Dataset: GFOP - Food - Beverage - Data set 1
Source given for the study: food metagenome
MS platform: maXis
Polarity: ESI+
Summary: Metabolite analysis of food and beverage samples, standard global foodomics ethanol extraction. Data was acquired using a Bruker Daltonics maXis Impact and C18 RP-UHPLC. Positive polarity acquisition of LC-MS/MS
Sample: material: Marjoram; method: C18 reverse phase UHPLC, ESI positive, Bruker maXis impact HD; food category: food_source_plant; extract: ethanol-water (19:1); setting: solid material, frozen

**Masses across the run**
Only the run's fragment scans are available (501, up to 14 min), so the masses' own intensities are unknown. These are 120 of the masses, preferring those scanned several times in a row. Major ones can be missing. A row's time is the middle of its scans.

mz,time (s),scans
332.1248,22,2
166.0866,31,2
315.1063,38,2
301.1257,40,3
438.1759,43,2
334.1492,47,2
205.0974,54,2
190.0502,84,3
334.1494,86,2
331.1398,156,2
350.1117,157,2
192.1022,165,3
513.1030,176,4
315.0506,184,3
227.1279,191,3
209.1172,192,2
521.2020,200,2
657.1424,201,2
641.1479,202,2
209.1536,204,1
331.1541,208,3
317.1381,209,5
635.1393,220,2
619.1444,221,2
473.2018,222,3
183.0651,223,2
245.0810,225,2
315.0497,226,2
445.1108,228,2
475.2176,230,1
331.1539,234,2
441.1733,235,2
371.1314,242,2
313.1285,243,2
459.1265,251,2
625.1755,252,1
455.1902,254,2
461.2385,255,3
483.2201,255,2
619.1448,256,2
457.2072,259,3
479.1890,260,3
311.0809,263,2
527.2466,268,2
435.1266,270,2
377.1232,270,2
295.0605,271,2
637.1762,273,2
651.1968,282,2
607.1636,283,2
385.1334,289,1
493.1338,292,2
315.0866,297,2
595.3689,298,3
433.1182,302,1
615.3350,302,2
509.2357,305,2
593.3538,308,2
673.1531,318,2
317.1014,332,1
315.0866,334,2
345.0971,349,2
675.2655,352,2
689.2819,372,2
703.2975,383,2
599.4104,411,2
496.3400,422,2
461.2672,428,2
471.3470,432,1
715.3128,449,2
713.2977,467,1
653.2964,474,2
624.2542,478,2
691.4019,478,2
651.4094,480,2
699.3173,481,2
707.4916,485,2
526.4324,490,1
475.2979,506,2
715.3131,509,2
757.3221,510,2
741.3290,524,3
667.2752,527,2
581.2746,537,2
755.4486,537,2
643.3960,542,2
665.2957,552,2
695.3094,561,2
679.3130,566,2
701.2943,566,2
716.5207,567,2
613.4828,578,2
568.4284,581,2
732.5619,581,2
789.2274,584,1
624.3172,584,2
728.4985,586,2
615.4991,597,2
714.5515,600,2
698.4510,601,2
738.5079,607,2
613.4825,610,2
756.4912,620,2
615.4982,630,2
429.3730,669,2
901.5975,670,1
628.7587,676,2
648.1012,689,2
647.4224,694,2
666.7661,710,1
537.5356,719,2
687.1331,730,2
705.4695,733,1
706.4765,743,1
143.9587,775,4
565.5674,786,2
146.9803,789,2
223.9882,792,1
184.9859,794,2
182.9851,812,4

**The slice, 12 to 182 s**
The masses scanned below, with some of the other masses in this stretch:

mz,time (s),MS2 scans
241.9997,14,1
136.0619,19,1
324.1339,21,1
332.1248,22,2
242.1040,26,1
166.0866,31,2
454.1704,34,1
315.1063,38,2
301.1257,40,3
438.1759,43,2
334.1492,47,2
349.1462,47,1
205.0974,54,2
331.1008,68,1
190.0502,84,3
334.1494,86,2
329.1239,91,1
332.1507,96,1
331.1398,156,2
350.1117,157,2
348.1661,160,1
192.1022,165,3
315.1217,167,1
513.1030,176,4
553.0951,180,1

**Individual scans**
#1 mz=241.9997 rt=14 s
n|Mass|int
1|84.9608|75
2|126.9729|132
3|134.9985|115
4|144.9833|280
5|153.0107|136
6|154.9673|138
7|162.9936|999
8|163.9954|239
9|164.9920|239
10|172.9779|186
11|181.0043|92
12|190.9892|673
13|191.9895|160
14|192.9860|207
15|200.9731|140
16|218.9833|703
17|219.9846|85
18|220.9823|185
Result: Likely inorganic or metal-containing ion. (p = 0.80)

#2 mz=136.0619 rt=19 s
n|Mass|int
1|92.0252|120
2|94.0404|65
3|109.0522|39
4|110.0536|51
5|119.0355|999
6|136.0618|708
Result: Composition C5H6N5+; not identified further. (p = 1.00). Likely class: Imidazopyrimidines.
Peak formulas, by exact mass: 136.0618 C5H6N5+ precursor; 119.0355 C5H3N4+; 94.0404 C4H4N3+; 92.0252 C4H2N3+

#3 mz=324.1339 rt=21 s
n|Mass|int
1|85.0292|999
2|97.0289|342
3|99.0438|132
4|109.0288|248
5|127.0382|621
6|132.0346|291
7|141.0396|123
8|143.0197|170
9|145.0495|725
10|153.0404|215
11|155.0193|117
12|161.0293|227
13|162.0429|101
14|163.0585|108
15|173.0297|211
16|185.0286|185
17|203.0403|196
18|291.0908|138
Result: Low-mass fragments fit 109.0288 C6H5O2+, 97.0289 C5H5O2+, 85.0292 C4H5O2+.

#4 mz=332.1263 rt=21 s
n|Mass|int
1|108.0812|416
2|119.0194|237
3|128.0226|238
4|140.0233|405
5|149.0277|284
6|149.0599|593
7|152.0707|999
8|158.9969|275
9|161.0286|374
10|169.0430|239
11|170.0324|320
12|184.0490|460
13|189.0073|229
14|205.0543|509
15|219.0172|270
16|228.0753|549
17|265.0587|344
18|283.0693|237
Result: Low-mass fragments fit 152.0707 C8H10NO2+, 108.0812 C7H10N+.

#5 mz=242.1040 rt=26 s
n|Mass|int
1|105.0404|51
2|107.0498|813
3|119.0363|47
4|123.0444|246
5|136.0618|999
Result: C12H12N5O+; most likely C12H11N5O as [M+H]+. No structure assigned. (p = 0.91).
Possible structures for C12H11N5O [M+H]+ (probability): meta-topolin, Oc1cccc(CNc2ncnc3[nH]cnc23)c1, p=0.27; Nc1ncnc2c1ncn2Cc1ccccc1O (in silico), p=0.03; not listed, p=0.70
Peak formulas, by exact mass: 136.0618 C5H6N5+; 119.0363 C5H3N4+; 107.0498 C7H7O+

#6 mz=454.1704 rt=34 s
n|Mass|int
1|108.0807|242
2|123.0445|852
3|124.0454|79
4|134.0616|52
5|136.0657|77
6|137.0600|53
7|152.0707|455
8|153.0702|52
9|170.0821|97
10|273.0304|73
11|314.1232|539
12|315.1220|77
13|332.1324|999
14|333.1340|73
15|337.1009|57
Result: Tentative composition C21H28NO10+. This ion alone may not settle the call. (p = 0.54).
Peak formulas, by exact mass: 314.1232 C14H20NO7+; 170.0821 C8H12NO3+; 153.0702 C12H9+; 152.0707 C8H10NO2+; 137.0600 C8H9O2+; 123.0445 C7H7O2+; 108.0807 C7H10N+

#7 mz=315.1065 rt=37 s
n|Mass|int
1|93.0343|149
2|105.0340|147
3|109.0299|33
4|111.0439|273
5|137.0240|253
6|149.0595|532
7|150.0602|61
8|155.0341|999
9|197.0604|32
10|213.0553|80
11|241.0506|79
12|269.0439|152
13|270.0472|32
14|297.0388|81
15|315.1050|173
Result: Low-mass fragments fit 155.0341 C7H7O4+, 111.0439 C6H7O2+. Ranked ion formulas (unconfirmed): C14H19O8+ 0.36.

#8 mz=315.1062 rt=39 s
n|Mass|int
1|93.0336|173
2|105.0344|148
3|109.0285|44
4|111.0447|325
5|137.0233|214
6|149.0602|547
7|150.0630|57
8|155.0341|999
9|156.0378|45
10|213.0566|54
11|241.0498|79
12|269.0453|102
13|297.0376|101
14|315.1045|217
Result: Low-mass fragments fit 155.0341 C7H7O4+, 111.0447 C6H7O2+, 93.0336 C6H5O+.

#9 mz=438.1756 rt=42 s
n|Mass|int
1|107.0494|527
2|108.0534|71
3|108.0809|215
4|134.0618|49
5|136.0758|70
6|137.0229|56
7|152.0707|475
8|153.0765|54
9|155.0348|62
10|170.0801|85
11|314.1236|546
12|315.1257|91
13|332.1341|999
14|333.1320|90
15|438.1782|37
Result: Tentative composition C21H28NO9+. (p = 0.83).
Peak formulas, by exact mass: 438.1782 C21H28NO9+ precursor; 332.1341 C14H22NO8+; 314.1236 C14H20NO7+; 155.0348 C7H7O4+; 152.0707 C8H10NO2+; 137.0229 C7H5O3+; 136.0758 C8H10NO+; 108.0809 C7H10N+; 107.0494 C7H7O+

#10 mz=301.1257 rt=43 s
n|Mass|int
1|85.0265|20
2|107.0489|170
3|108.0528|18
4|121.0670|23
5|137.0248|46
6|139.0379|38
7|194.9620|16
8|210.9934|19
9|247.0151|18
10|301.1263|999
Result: Ranked ion formulas (unconfirmed): C18H21O2S+ 0.11.

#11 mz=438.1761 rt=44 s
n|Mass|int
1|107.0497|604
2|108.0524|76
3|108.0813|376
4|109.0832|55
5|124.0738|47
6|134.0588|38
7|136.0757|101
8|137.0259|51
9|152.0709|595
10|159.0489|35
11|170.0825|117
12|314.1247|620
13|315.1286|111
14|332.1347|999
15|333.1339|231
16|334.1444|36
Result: Tentative composition C21H28NO9+. (p = 0.83).
Peak formulas, by exact mass: 333.1339 C18H21O6+; 332.1347 C14H22NO8+; 314.1247 C14H20NO7+; 170.0825 C8H12NO3+; 152.0709 C8H10NO2+; 136.0757 C8H10NO+; 108.0813 C7H10N+; 107.0497 C7H7O+

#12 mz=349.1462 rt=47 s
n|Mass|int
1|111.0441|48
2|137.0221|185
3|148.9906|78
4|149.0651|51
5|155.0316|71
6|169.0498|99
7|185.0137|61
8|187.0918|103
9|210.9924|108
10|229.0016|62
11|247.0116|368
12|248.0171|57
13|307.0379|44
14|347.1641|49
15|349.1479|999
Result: Low-mass fragments fit 169.0498 C8H9O4+, 111.0441 C6H7O2+.

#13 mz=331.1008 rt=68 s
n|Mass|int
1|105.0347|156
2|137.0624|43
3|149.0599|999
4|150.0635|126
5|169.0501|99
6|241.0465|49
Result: C12H20NaO9+; most likely C12H20O9 as [M+Na]+. No structure assigned. This scan alone may not settle the call. (p = 0.84).
Possible structures for C12H20O9 [M+Na]+ (probability): CC(C)OC1OC(COC(=O)CC(=O)O)C(O)C(O)C1O (in silico), p=0.11; CCCOC1OC(COC(=O)CC(=O)O)C(O)C(O)C1O (in silico), p=0.05; not listed, p=0.84
Peak formulas, by exact mass: 169.0501 C8H9O4+; 149.0599 C9H9O2+

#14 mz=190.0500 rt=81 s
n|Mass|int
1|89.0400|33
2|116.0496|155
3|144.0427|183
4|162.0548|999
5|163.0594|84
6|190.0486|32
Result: Likely Kynurenic acid, O=C(O)c1cc(=O)c2ccccc2[nH]1 (C10H7NO3, [M+H]+). (p = 0.80).
Possible structures for C10H7NO3 [M+H]+ (probability): Kynurenic acid, O=C(O)c1cc(=O)c2ccccc2[nH]1, p=0.80; 8-hydroxy-2-quinolinecarboxylic acid, O=C(O)c1ccc2cccc(O)c2n1, p=0.05; not listed, p=0.15
Peak formulas, by exact mass: 190.0486 C10H8NO3+ precursor; 162.0548 C9H8NO2+; 116.0496 C8H6N+

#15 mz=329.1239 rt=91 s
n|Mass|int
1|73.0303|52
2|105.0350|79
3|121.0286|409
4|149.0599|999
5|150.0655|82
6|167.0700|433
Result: Level 2: 1-(4-hydroxyphenyl)-3-[(2R,3R,4S,5S,6R)-3,4,5-trihydroxy-6-(hydroxymethyl)oxan-2-yl]oxypropan-1-one | C15H20O8 | [M+H]+ | O=C(CCOC1OC(CO)C(O)C(O)C1O)c1ccc(O)cc1 Isomers are not excluded.
Peak formulas, by exact mass: 167.0700 C9H11O3+; 149.0599 C9H9O2+; 121.0286 C7H5O2+

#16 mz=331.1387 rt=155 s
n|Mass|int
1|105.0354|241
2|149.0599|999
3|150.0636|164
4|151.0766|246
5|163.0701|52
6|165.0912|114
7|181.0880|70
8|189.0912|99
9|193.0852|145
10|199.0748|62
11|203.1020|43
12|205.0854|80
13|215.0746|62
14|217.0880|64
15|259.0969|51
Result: Tentative composition C15H23O8+. This ion alone may not settle the call. (p = 0.85).
Peak formulas, by exact mass: 259.0969 C15H15O4+; 205.0854 C12H13O3+; 199.0748 C13H11O2+; 189.0912 C12H13O2+; 165.0912 C10H13O2+; 151.0766 C9H11O2+; 149.0599 C9H9O2+

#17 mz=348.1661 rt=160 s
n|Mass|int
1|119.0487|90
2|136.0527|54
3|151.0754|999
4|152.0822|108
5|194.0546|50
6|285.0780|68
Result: [M+NH4]+ of C15H22O8; probably COc1cc(CCO)ccc1OC1OC(CO)C(O)C(O)C1O or a near isomer. (p = 0.71).
Peak formulas, by exact mass: 151.0754 C9H11O2+; 119.0487 C8H7O+

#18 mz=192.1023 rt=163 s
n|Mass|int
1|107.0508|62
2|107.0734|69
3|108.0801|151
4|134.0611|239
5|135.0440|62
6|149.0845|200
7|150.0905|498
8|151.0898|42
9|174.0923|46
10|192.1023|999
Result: Composition C11H14NO2+; not identified further. (p = 1.00).
Peak formulas, by exact mass: 192.1023 C11H14NO2+ precursor; 174.0923 C11H12NO+; 149.0845 C9H11NO+•; 135.0440 C8H7O2+; 134.0611 C8H8NO+; 108.0801 C7H10N+; 107.0734 C7H9N+•

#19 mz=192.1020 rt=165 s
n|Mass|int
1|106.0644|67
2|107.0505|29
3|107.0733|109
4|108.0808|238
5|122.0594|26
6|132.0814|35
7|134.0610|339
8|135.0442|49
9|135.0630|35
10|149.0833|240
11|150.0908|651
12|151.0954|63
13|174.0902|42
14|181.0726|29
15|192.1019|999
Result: Composition C11H14NO2+; not identified further. This scan alone may not settle the call. (p = 0.98).
Peak formulas, by exact mass: 192.1019 C11H14NO2+ precursor; 150.0908 C9H12NO+; 149.0833 C9H11NO+•; 135.0442 C8H7O2+; 134.0610 C8H8NO+; 132.0814 C9H10N+; 108.0808 C7H10N+; 107.0733 C7H9N+•; 106.0644 C7H8N+

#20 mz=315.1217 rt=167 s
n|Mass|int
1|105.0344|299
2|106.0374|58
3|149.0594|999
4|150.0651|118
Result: Tentatively Diethylene glycol dibenzoate, O=C(OCCOCCOC(=O)c1ccccc1)c1ccccc1 (C18H18O5, [M+H]+). (p = 0.69).
Possible structures for C18H18O5 [M+H]+ (probability): Diethylene glycol dibenzoate, O=C(OCCOCCOC(=O)c1ccccc1)c1ccccc1, p=0.69; not listed, p=0.31
Peak formulas, by exact mass: 149.0594 C9H9O2+; 105.0344 C7H5O+

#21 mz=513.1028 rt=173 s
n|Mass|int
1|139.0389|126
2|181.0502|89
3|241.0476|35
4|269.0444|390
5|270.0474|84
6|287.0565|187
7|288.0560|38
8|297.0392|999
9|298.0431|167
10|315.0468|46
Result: C25H21O12+; most likely C25H20O12 as [M+H]+. No structure assigned. (p = 0.88).
Peak formulas, by exact mass: 297.0392 C16H9O6+; 287.0565 C15H11O6+; 269.0444 C15H9O5+; 181.0502 C9H9O4+; 139.0389 C7H7O3+

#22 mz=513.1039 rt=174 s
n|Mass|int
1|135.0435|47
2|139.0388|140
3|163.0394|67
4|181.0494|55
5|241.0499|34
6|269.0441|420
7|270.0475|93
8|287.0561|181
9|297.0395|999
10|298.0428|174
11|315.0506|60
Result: C25H21O12+; most likely C25H20O12 as [M+H]+. No structure assigned. (p = 0.88).
Peak formulas, by exact mass: 315.0506 C16H11O7+; 297.0395 C16H9O6+; 287.0561 C15H11O6+; 269.0441 C15H9O5+; 181.0494 C9H9O4+; 163.0394 C9H7O3+; 139.0388 C7H7O3+; 135.0435 C8H7O2+

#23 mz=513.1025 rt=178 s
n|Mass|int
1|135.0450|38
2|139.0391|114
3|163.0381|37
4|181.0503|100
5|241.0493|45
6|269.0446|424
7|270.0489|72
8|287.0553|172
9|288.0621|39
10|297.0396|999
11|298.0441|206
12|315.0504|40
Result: C25H21O12+; most likely C25H20O12 as [M+H]+. No structure assigned. (p = 0.88).
Peak formulas, by exact mass: 297.0396 C16H9O6+; 287.0553 C15H11O6+; 269.0446 C15H9O5+; 241.0493 C14H9O4+; 181.0503 C9H9O4+; 139.0391 C7H7O3+

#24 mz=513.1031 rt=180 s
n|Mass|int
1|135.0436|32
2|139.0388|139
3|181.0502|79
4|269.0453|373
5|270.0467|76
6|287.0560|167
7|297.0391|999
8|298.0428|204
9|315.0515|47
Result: C25H21O12+; most likely C25H20O12 as [M+H]+. No structure assigned. (p = 0.88).
Peak formulas, by exact mass: 315.0515 C16H11O7+; 297.0391 C16H9O6+; 287.0560 C15H11O6+; 269.0453 C15H9O5+; 181.0502 C9H9O4+; 139.0388 C7H7O3+

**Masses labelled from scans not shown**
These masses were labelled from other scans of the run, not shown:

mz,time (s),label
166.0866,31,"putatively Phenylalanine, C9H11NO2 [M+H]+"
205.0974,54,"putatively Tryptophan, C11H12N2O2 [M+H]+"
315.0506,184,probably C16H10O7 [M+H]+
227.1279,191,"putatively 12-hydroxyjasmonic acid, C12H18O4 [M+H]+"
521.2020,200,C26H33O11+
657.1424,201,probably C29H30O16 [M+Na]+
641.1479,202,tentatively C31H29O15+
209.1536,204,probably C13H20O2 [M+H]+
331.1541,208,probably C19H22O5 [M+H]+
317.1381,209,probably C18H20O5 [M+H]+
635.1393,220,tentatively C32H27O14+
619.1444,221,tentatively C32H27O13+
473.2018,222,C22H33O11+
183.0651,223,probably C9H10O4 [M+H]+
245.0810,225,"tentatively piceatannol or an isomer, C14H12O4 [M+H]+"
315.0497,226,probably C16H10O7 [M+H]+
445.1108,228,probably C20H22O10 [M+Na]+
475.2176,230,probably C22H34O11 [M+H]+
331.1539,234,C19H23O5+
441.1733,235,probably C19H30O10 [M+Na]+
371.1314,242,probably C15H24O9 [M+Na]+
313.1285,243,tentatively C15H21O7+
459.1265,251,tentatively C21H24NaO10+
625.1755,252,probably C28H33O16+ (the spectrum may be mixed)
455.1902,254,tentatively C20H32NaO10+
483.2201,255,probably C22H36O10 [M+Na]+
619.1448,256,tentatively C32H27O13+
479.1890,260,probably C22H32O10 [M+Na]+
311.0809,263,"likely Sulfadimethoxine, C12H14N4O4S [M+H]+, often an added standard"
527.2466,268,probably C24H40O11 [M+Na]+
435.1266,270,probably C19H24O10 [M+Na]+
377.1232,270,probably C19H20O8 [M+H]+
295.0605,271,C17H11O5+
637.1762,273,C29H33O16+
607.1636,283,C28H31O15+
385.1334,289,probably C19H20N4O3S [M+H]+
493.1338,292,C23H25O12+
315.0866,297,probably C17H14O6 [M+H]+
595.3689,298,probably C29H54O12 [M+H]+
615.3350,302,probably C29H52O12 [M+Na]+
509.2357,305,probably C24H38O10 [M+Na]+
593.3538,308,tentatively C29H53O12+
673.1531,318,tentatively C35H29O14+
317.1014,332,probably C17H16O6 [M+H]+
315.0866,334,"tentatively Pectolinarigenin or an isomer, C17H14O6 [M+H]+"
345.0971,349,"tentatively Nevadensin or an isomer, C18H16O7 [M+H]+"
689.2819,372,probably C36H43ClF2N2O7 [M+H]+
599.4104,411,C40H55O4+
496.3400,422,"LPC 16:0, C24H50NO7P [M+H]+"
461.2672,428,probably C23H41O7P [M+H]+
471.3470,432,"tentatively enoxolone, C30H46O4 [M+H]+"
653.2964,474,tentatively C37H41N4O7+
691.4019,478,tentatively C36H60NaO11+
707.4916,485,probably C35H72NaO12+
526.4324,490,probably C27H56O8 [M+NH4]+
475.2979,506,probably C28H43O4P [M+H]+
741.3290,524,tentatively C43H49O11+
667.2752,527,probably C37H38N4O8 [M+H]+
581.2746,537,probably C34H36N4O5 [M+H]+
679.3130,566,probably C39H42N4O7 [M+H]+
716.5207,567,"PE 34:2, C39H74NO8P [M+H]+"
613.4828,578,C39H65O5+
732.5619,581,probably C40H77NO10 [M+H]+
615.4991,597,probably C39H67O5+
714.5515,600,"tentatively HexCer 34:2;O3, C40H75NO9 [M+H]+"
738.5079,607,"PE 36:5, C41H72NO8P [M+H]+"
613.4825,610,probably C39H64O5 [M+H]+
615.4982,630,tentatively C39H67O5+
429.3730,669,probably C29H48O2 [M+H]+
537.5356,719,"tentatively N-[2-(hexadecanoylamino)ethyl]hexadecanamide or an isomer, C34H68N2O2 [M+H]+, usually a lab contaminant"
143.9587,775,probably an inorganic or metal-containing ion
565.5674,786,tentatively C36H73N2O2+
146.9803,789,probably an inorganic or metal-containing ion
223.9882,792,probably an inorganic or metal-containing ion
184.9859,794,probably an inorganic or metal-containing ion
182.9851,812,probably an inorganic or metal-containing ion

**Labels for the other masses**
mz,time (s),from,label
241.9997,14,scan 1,probably an inorganic or metal-containing ion
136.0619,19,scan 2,C5H6N5+
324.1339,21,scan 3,unassigned
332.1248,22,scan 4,unassigned
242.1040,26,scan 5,probably C12H11N5O [M+H]+
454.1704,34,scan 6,tentatively C21H28NO10+
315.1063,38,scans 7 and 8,unassigned
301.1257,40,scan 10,unassigned
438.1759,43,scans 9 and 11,tentatively C21H28NO9+
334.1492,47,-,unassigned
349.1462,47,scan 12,unassigned
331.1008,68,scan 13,probably C12H20O9 [M+Na]+
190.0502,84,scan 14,"likely Kynurenic acid, C10H7NO3 [M+H]+"
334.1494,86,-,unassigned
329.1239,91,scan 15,"putatively 1-(4-hydroxyphenyl)-3-[(2R,3R,4S,5S,6R)-3,4,5-trihydroxy-6-(hydroxymethyl)oxan-2-yl]oxypropan-1-one or an isomer, C15H20O8 [M+H]+"
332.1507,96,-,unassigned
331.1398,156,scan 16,tentatively C15H23O8+
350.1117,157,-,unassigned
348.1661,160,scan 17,"likely COc1cc(CCO)ccc1OC1OC(CO)C(O)C(O)C1O or an isomer, C15H22O8 [M+NH4]+"
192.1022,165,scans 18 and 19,C11H14NO2+
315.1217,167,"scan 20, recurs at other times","tentatively Diethylene glycol dibenzoate, C18H18O5 [M+H]+, usually a lab contaminant (perhaps background, or a peak's tail)"
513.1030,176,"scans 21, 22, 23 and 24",probably C25H20O12 [M+H]+
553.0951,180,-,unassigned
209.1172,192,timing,probably [M+H-H2O]+ of the molecule that gives 227.1279 (putatively 12-hydroxyjasmonic acid)
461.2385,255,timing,probably [M+H]+ of the molecule that gives 483.2201 (C22H36O10)
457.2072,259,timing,probably [M+H]+ of the molecule that gives 479.1890 (C22H32O10)
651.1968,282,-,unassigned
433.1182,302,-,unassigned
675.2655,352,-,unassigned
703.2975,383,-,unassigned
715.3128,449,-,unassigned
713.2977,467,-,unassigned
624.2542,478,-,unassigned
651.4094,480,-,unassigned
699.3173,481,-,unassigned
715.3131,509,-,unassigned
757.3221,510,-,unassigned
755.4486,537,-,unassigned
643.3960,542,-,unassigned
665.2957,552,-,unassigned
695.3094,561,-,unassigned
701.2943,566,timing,probably [M+Na]+ of the molecule that gives 679.3130 (C39H42N4O7)
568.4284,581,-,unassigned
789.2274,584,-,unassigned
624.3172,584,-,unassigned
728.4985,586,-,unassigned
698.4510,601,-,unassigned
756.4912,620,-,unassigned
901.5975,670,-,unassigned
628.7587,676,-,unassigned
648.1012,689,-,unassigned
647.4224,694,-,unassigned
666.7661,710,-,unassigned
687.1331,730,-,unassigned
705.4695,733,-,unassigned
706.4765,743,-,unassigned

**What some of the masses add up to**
- At 191 s, 2 masses probably come from one molecule, putatively 12-hydroxyjasmonic acid (C12H18O4): 227.1279 [M+H]+ and 209.1172 [M+H-H2O]+.
- At 255 s, 2 masses probably come from one molecule, C22H36O10: 483.2201 [M+Na]+ and 461.2385 [M+H]+.
- At 260 s, 2 masses probably come from one molecule, C22H32O10: 479.1890 [M+Na]+ and 457.2072 [M+H]+.
- At 566 s, 2 masses probably come from one molecule, C39H42N4O7: 679.3130 [M+H]+ and 701.2943 [M+Na]+.